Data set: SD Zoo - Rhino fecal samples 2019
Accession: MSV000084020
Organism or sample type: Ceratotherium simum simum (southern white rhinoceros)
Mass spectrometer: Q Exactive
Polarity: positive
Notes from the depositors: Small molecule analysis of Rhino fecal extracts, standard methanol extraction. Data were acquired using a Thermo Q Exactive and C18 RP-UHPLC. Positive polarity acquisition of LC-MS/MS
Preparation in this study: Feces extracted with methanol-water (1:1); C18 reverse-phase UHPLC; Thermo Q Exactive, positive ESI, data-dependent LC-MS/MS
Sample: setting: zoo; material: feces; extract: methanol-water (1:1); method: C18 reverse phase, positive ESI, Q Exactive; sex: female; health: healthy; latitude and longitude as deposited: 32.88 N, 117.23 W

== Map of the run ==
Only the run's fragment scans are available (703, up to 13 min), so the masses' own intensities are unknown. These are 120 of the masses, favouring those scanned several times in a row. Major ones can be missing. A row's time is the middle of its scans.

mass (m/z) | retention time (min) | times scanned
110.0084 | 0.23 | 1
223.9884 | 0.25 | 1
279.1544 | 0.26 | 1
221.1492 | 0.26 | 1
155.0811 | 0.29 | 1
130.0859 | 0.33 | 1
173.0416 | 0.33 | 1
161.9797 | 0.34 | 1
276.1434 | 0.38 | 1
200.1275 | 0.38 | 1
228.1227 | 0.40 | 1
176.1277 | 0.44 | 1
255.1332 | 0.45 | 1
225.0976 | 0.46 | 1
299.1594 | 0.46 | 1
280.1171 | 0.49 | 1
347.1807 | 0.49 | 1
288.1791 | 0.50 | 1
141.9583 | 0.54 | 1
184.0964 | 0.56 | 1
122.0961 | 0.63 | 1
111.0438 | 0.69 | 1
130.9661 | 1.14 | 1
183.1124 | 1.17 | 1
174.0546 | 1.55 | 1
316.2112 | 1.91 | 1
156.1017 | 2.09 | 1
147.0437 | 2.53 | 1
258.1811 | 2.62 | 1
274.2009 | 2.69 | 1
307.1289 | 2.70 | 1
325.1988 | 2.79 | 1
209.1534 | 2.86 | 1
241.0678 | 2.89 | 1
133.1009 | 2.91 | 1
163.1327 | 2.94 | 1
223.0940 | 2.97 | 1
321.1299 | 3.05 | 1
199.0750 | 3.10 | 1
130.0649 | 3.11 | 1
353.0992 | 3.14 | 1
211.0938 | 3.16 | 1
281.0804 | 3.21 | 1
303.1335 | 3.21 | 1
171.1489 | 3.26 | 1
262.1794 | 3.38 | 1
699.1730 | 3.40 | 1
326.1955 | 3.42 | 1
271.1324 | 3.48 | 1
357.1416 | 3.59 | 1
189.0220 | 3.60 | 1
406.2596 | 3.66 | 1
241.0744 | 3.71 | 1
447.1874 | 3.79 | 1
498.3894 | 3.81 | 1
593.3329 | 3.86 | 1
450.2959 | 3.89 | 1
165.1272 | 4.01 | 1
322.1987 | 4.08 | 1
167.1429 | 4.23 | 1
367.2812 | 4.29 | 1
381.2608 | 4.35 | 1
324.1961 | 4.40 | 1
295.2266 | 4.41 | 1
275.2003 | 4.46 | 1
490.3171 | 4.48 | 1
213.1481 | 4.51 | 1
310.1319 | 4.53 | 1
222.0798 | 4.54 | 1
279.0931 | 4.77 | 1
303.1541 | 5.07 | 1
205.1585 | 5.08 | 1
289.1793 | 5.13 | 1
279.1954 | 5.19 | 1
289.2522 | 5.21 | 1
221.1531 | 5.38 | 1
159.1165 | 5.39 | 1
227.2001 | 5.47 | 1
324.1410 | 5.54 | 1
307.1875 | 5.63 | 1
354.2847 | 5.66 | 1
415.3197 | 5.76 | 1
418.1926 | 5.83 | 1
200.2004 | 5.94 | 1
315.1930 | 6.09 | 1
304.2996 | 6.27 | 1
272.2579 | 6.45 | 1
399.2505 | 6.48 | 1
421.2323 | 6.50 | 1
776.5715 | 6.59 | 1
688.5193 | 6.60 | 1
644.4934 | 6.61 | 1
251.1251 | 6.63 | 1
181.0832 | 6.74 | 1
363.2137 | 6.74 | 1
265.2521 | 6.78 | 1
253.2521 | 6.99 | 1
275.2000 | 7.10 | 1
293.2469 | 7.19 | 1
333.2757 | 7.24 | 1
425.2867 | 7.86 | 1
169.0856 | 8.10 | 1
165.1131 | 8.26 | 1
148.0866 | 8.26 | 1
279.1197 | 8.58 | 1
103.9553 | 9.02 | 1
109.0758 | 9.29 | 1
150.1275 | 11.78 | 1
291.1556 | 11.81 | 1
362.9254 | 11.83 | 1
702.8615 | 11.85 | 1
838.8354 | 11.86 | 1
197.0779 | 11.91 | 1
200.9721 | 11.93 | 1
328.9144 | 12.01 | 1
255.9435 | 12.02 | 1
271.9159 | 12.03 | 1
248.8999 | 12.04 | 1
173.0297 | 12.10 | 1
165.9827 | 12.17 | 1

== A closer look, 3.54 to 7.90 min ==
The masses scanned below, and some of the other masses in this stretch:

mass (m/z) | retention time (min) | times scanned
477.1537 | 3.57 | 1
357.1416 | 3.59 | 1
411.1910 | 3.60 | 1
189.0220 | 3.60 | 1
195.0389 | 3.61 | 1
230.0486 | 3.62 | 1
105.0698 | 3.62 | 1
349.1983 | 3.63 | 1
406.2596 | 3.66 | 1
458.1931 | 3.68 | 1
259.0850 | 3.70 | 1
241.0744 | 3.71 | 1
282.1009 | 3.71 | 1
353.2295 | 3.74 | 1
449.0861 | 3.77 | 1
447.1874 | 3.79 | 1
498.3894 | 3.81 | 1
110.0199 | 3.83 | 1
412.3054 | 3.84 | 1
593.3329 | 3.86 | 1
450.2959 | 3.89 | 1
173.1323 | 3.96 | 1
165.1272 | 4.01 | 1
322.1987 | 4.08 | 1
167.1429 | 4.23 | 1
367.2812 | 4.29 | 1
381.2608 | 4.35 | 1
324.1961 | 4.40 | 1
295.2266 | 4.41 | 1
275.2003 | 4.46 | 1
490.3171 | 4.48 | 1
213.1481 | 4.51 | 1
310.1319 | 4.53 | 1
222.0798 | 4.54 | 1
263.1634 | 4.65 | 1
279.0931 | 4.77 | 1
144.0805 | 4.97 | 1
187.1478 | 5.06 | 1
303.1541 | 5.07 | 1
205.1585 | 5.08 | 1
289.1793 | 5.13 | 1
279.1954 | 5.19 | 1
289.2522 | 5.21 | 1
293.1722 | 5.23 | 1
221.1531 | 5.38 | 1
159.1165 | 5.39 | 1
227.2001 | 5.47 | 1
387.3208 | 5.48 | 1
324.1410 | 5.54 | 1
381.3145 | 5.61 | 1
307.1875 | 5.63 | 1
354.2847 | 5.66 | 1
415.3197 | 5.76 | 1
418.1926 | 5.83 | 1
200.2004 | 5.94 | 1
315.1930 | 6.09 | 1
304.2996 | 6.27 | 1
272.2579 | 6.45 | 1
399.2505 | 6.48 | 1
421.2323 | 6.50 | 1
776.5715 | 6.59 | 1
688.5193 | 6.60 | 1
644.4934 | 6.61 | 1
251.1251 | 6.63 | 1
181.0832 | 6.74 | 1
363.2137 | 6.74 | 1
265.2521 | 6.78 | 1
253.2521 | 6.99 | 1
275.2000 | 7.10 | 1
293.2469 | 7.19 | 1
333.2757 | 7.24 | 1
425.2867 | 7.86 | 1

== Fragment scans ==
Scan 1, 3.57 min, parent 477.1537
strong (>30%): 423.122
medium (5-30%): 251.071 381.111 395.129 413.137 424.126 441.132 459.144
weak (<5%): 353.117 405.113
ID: C27H25O8+; most likely C27H24O8 as [M+H]+. No structure assigned.
Assigned peaks:
  m/z 459.144 C27H23O7+
  m/z 441.132 C27H21O6+
  m/z 423.122 C27H19O5+
  m/z 413.137 C26H21O5+
  m/z 381.111 C25H17O4+
  m/z 353.117 C24H17O3+
  m/z 251.071 C16H11O3+

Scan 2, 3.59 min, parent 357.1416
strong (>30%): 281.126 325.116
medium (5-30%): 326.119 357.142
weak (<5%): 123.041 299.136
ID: C17H22N2NaO5+; most likely C17H22N2O5 as [M+Na]+. No structure assigned. Class: Carboxylic acids and derivatives.
Assigned peaks:
  m/z 357.142 C17H22N2NaO5+ precursor
  m/z 325.116 C16H18N2NaO4+
  m/z 281.126 C15H18N2NaO2+
  m/z 123.041 C5H8NaO2+

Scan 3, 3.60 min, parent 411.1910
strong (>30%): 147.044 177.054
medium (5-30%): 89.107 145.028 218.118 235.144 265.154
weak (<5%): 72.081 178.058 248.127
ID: [M+H]+ of C23H26N2O5, probably COc1cc(C=CC(=O)NCCCCNC(=O)C=Cc2ccc(O)cc2)ccc1O.
Assigned peaks:
  m/z 265.154 C14H21N2O3+
  m/z 248.127 C14H18NO3+ from *CCCCNC(=O)C=Cc1ccc(O)c(OC)c1
  m/z 235.144 C13H19N2O2+ from *NCCCCNC(=O)C=Cc1ccc(O)cc1
  m/z 218.118 C13H16NO2+ from *CCCCNC(=O)C=Cc1ccc(O)cc1
  m/z 177.054 C10H9O3+ feruloyl acylium
  m/z 147.044 C9H7O2+ coumaroyl acylium
  m/z 145.028 C9H5O2+
  m/z 89.107 C4H13N2+
  m/z 72.081 C4H10N+
Structure candidates for C23H26N2O5 [M+H]+, most likely first:
  71% COc1cc(C=CC(=O)NCCCCNC(=O)C=Cc2ccc(O)cc2)ccc1O
  4% Coumaroyl feruloylputrescine, COc1cc(C=CC(=O)N(CCCCN)C(=O)C=Cc2ccc(O)cc2)ccc1O
  25% not listed

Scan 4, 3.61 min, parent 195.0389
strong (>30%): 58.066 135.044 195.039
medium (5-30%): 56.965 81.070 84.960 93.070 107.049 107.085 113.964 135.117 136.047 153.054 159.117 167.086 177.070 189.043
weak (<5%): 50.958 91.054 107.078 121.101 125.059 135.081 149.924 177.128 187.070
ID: No confident formula. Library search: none.

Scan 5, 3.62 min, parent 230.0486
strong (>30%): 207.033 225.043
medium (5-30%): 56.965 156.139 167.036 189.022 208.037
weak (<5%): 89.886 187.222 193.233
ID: Likely siloxane background ion.

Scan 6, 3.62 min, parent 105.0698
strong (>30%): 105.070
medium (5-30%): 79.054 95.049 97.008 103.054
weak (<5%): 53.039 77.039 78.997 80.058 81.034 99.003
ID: Ion formula C8H9+; adduct and structure open.

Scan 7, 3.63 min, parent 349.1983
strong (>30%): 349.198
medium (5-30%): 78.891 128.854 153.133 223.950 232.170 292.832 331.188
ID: Ion formula C18H30NaO5+; adduct and structure open. This ion alone may not settle the call.

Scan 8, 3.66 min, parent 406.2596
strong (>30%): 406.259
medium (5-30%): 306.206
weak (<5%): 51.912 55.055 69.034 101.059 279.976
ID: Ion formula probably C23H36NO5+. This scan alone may not settle the call.
Assigned peaks:
  m/z 406.259 C23H36NO5+ precursor
  m/z 306.206 C18H28NO3+
  m/z 101.059 C5H9O2+
  m/z 69.034 C4H5O+
  m/z 55.055 C4H7+

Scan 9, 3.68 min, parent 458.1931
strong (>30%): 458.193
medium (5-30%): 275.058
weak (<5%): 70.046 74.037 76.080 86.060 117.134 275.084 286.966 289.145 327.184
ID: Fragments with one fitting formula: 86.060 C4H8NO+. No confident formula. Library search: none.

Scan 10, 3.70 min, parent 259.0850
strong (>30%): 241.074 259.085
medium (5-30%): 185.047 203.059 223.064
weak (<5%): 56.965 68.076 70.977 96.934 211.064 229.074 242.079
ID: Likely metal adduct ion.

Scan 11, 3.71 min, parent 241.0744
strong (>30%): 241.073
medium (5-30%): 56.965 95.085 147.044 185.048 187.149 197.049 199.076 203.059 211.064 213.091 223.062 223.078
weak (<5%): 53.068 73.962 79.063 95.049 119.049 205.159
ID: Losses from the precursor: CH2O to 211.064. Fragments with one fitting formula: 95.085 C7H11+, 95.049 C6H7O+. No confident formula. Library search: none.

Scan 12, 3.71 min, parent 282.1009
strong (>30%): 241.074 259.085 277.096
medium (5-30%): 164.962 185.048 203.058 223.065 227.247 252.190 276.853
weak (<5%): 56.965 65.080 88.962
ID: Likely metal adduct ion.

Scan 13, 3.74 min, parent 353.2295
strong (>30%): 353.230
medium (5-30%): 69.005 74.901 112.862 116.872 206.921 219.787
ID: Ion formula probably C18H34NaO5+. This scan alone may not settle the call.

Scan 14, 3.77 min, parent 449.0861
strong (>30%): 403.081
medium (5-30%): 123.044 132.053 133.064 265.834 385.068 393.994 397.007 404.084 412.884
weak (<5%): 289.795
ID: Ion formula probably C24H17O9+. This scan alone may not settle the call.
Assigned peaks:
  m/z 403.081 C23H15O7+
  m/z 133.064 C9H9O+
  m/z 123.044 C7H7O2+

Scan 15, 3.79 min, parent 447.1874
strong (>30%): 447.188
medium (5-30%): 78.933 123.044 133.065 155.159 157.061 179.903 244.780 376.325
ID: Ion formula probably C24H28N2NaO5+. This scan alone may not settle the call.

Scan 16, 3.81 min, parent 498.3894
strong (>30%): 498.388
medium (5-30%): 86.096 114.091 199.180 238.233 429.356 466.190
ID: Ion formula probably C27H52N3O5+. This scan alone may not settle the call.
Assigned peaks:
  m/z 498.388 C27H52N3O5+ precursor
  m/z 429.356 C25H49O5+
  m/z 199.180 C11H23N2O+
  m/z 114.091 C6H12NO+
  m/z 86.096 C5H12N+

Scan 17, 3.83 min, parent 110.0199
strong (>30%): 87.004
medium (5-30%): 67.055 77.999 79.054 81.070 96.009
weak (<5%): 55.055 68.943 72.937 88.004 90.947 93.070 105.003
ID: Likely inorganic or metal-containing ion. This scan alone may not settle the call.

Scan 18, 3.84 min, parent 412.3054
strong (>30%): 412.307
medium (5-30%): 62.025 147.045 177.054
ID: Ion formula probably C23H42NO5+. This scan alone may not settle the call.
Assigned peaks:
  m/z 412.307 C23H42NO5+ precursor
  m/z 177.054 C10H9O3+

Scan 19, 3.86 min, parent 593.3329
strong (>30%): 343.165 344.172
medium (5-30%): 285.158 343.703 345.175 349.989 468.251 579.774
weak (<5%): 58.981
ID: C33H45N4O6+; most likely C33H44N4O6 as [M+H]+. No structure assigned.
Assigned peaks:
  m/z 468.251 C28H36O6+•
  m/z 344.172 C19H24N2O4+•
  m/z 343.165 C19H23N2O4+
Structure candidates for C33H44N4O6 [M+H]+, most likely first:
  16% CCC1=C(C)C(Cc2[nH]c(C=C3N=C(CC4NC(=O)C(C)C4CC)C(C)=C3CCC(=O)O)c(CCC(=O)O)c2C)NC1=O (in silico)
  84% not listed

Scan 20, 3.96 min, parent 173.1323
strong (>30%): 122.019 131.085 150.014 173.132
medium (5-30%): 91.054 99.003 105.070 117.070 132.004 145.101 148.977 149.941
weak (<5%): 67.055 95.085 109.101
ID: Ion formula C13H17+; adduct and structure open.

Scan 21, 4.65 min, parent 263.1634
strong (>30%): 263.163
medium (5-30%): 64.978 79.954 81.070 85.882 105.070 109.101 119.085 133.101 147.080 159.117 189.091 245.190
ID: Ion formula C16H23O3+; adduct and structure open.
Assigned peaks:
  m/z 263.163 C16H23O3+ precursor
  m/z 189.091 C12H13O2+
  m/z 159.117 C12H15+
  m/z 147.080 C10H11O+
  m/z 133.101 C10H13+
  m/z 119.085 C9H11+
  m/z 109.101 C8H13+
  m/z 105.070 C8H9+
  m/z 81.070 C6H9+

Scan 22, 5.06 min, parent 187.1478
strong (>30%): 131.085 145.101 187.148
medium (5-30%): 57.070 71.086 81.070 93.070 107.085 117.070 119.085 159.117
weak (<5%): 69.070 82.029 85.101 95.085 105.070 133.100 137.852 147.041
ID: Ion formula C14H19+; adduct and structure open.
Assigned peaks:
  m/z 187.148 C14H19+ precursor
  m/z 159.117 C12H15+
  m/z 145.101 C11H13+
  m/z 133.100 C10H13+
  m/z 131.085 C10H11+
  m/z 119.085 C9H11+
  m/z 117.070 C9H9+
  m/z 107.085 C8H11+
  m/z 105.070 C8H9+
  m/z 95.085 C7H11+
  m/z 93.070 C7H9+
  m/z 85.101 C6H13+
  m/z 81.070 C6H9+
  m/z 71.086 C5H11+
  m/z 69.070 C5H9+
  m/z 57.070 C4H9+

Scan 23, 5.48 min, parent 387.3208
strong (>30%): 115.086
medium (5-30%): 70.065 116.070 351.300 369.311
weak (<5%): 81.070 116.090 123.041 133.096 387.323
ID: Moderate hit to 3-hydroxyhexadecanoyl ornithine, CCCCCCCCCCCCCC(O)CC(=O)NC(CCCN)C(=O)O; C21H42N2O4 as [M+H]+. The formula is firmer than the structure. Could also be (3-hydroxypentadecanoyl)lysine.
Assigned peaks:
  m/z 387.323 C21H43N2O4+ precursor
  m/z 369.311 C21H41N2O3+
  m/z 351.300 C21H39N2O2+
  m/z 133.096 C5H13N2O2+
  m/z 116.070 C5H10NO2+
  m/z 115.086 C5H11N2O+
  m/z 81.070 C6H9+
  m/z 70.065 C4H8N+

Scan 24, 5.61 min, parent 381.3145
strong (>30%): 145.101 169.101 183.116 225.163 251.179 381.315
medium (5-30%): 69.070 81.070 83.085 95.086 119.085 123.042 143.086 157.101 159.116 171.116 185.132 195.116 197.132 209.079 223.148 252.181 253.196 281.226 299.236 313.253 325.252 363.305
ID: Ion formula C27H41O+; adduct and structure open.
Assigned peaks:
  m/z 381.315 C27H41O+ precursor
  m/z 363.305 C27H39+
  m/z 325.252 C23H33O+
  m/z 313.253 C22H33O+
  m/z 299.236 C21H31O+
  m/z 281.226 C21H29+
  m/z 251.179 C19H23+
  m/z 225.163 C17H21+
  m/z 223.148 C17H19+
  m/z 197.132 C15H17+
  m/z 195.116 C15H15+
  m/z 185.132 C14H17+
  m/z 183.116 C14H15+
  m/z 171.116 C13H15+
  m/z 169.101 C13H13+
  m/z 159.116 C12H15+
  m/z 157.101 C12H13+
  m/z 145.101 C11H13+
  m/z 143.086 C11H11+
  m/z 119.085 C9H11+
  m/z 95.086 C7H11+
  m/z 83.085 C6H11+
  m/z 81.070 C6H9+
  m/z 69.070 C5H9+

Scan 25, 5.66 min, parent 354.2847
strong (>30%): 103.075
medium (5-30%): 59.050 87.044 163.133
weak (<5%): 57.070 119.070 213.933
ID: C17H40NO6+; most likely C17H36O6 as [M+NH4]+. No structure assigned. Class: Organooxygen compounds.
Assigned peaks:
  m/z 163.133 C8H19O3+
  m/z 119.070 C5H11O3+
  m/z 103.075 C5H11O2+
  m/z 87.044 C4H7O2+
  m/z 59.050 C3H7O+
Structure candidates for C17H36O6 [M+NH4]+, most likely first:
  42% CCCCOCCOCCOCOCCOCCOCCCC
  58% not listed

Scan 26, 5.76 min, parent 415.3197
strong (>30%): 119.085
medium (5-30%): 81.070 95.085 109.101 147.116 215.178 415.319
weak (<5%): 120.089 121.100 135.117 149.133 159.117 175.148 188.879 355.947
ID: Ion formula C27H43O3+; adduct and structure open.
Assigned peaks:
  m/z 415.319 C27H43O3+ precursor
  m/z 175.148 C13H19+
  m/z 159.117 C12H15+
  m/z 149.133 C11H17+
  m/z 147.116 C11H15+
  m/z 135.117 C10H15+
  m/z 121.100 C9H13+
  m/z 119.085 C9H11+
  m/z 109.101 C8H13+
  m/z 95.085 C7H11+
  m/z 81.070 C6H9+

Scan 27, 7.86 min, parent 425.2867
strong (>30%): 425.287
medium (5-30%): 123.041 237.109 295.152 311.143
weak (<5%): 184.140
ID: Ion formula C22H42NaO6+; adduct and structure open.
Assigned peaks:
  m/z 425.287 C22H42NaO6+ precursor
  m/z 295.152 C14H24NaO5+
  m/z 237.109 C11H18NaO4+
  m/z 123.041 C5H8NaO2+
Structure candidates for C22H42O6 [M+Na]+, most likely first:
  34% Span 40, CCCCCCCCCCCCCCCC(=O)OCC(O)C1OCC(O)C1O
  66% not listed

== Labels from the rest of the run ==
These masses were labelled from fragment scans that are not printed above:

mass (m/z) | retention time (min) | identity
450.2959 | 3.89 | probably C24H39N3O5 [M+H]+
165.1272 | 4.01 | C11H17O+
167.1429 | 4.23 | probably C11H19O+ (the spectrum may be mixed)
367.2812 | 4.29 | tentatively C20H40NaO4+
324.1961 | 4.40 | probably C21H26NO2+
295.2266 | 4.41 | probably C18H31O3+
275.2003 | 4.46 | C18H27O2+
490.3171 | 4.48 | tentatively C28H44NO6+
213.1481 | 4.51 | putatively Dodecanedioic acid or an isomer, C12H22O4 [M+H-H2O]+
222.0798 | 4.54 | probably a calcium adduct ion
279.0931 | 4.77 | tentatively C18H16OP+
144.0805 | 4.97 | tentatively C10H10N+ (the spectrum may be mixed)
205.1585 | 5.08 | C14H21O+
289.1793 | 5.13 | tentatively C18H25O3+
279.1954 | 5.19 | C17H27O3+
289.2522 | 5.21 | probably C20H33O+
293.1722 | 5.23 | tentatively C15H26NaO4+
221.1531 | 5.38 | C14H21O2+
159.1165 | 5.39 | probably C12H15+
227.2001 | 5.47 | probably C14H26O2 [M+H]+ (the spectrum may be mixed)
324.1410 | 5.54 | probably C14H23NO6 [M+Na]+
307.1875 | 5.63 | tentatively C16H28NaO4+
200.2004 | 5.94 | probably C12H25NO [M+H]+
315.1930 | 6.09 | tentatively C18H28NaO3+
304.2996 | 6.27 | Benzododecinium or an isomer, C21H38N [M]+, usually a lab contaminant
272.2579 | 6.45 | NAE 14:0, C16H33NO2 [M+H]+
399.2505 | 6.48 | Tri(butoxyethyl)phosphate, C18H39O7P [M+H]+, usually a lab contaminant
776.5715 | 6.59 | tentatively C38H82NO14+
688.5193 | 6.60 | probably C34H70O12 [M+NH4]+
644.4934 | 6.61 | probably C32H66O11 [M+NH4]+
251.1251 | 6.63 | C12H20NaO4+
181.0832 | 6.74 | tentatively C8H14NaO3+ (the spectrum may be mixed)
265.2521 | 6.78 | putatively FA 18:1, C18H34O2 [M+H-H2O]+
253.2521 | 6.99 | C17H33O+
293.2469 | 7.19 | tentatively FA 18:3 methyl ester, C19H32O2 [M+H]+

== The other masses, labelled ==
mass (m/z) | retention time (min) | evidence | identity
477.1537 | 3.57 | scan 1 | probably C27H24O8 [M+H]+
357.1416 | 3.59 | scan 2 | probably C17H22N2O5 [M+Na]+
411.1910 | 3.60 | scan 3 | likely COc1cc(C=CC(=O)NCCCCNC(=O)C=Cc2ccc(O)cc2)ccc1O, C23H26N2O5 [M+H]+
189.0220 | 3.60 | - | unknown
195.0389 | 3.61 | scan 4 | unknown
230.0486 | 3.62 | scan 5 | probably a siloxane background ion
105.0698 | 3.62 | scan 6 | probably C8H9+
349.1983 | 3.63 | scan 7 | probably C18H30NaO5+
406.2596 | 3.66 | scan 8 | tentatively C23H36NO5+
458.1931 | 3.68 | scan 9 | unknown
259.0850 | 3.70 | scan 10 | probably a metal adduct ion
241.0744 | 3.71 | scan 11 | unknown
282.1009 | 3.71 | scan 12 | probably a metal adduct ion
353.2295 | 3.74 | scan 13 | tentatively C18H34NaO5+
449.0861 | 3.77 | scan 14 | tentatively C24H17O9+
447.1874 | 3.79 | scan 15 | tentatively C24H28N2NaO5+
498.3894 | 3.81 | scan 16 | tentatively C27H52N3O5+
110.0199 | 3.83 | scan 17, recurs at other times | probably an inorganic or metal-containing ion (perhaps background, or a peak's tail)
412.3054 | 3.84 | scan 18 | tentatively C23H42NO5+
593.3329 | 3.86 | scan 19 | probably C33H44N4O6 [M+H]+
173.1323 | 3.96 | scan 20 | probably C13H17+
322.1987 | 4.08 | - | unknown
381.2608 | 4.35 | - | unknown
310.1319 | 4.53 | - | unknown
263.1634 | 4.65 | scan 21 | C16H23O3+
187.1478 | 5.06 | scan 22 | C14H19+
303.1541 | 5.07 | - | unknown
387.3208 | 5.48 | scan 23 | tentatively 3-hydroxyhexadecanoyl ornithine or an isomer, C21H42N2O4 [M+H]+
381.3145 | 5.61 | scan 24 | C27H41O+
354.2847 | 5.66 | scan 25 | probably C17H36O6 [M+NH4]+
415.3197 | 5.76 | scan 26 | C27H43O3+
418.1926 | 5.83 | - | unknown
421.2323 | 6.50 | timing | probably [M+Na]+ of the molecule that gives 399.2505 (Tri(butoxyethyl)phosphate), usually a lab contaminant
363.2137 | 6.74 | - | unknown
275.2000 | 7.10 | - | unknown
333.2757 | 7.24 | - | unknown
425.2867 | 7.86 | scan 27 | C22H42NaO6+

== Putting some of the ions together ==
- At 6.48 min, 2 masses probably come from one molecule, Tri(butoxyethyl)phosphate (C18H39O7P), usually a lab contaminant: 399.2505 [M+H]+ and 421.2323 [M+Na]+.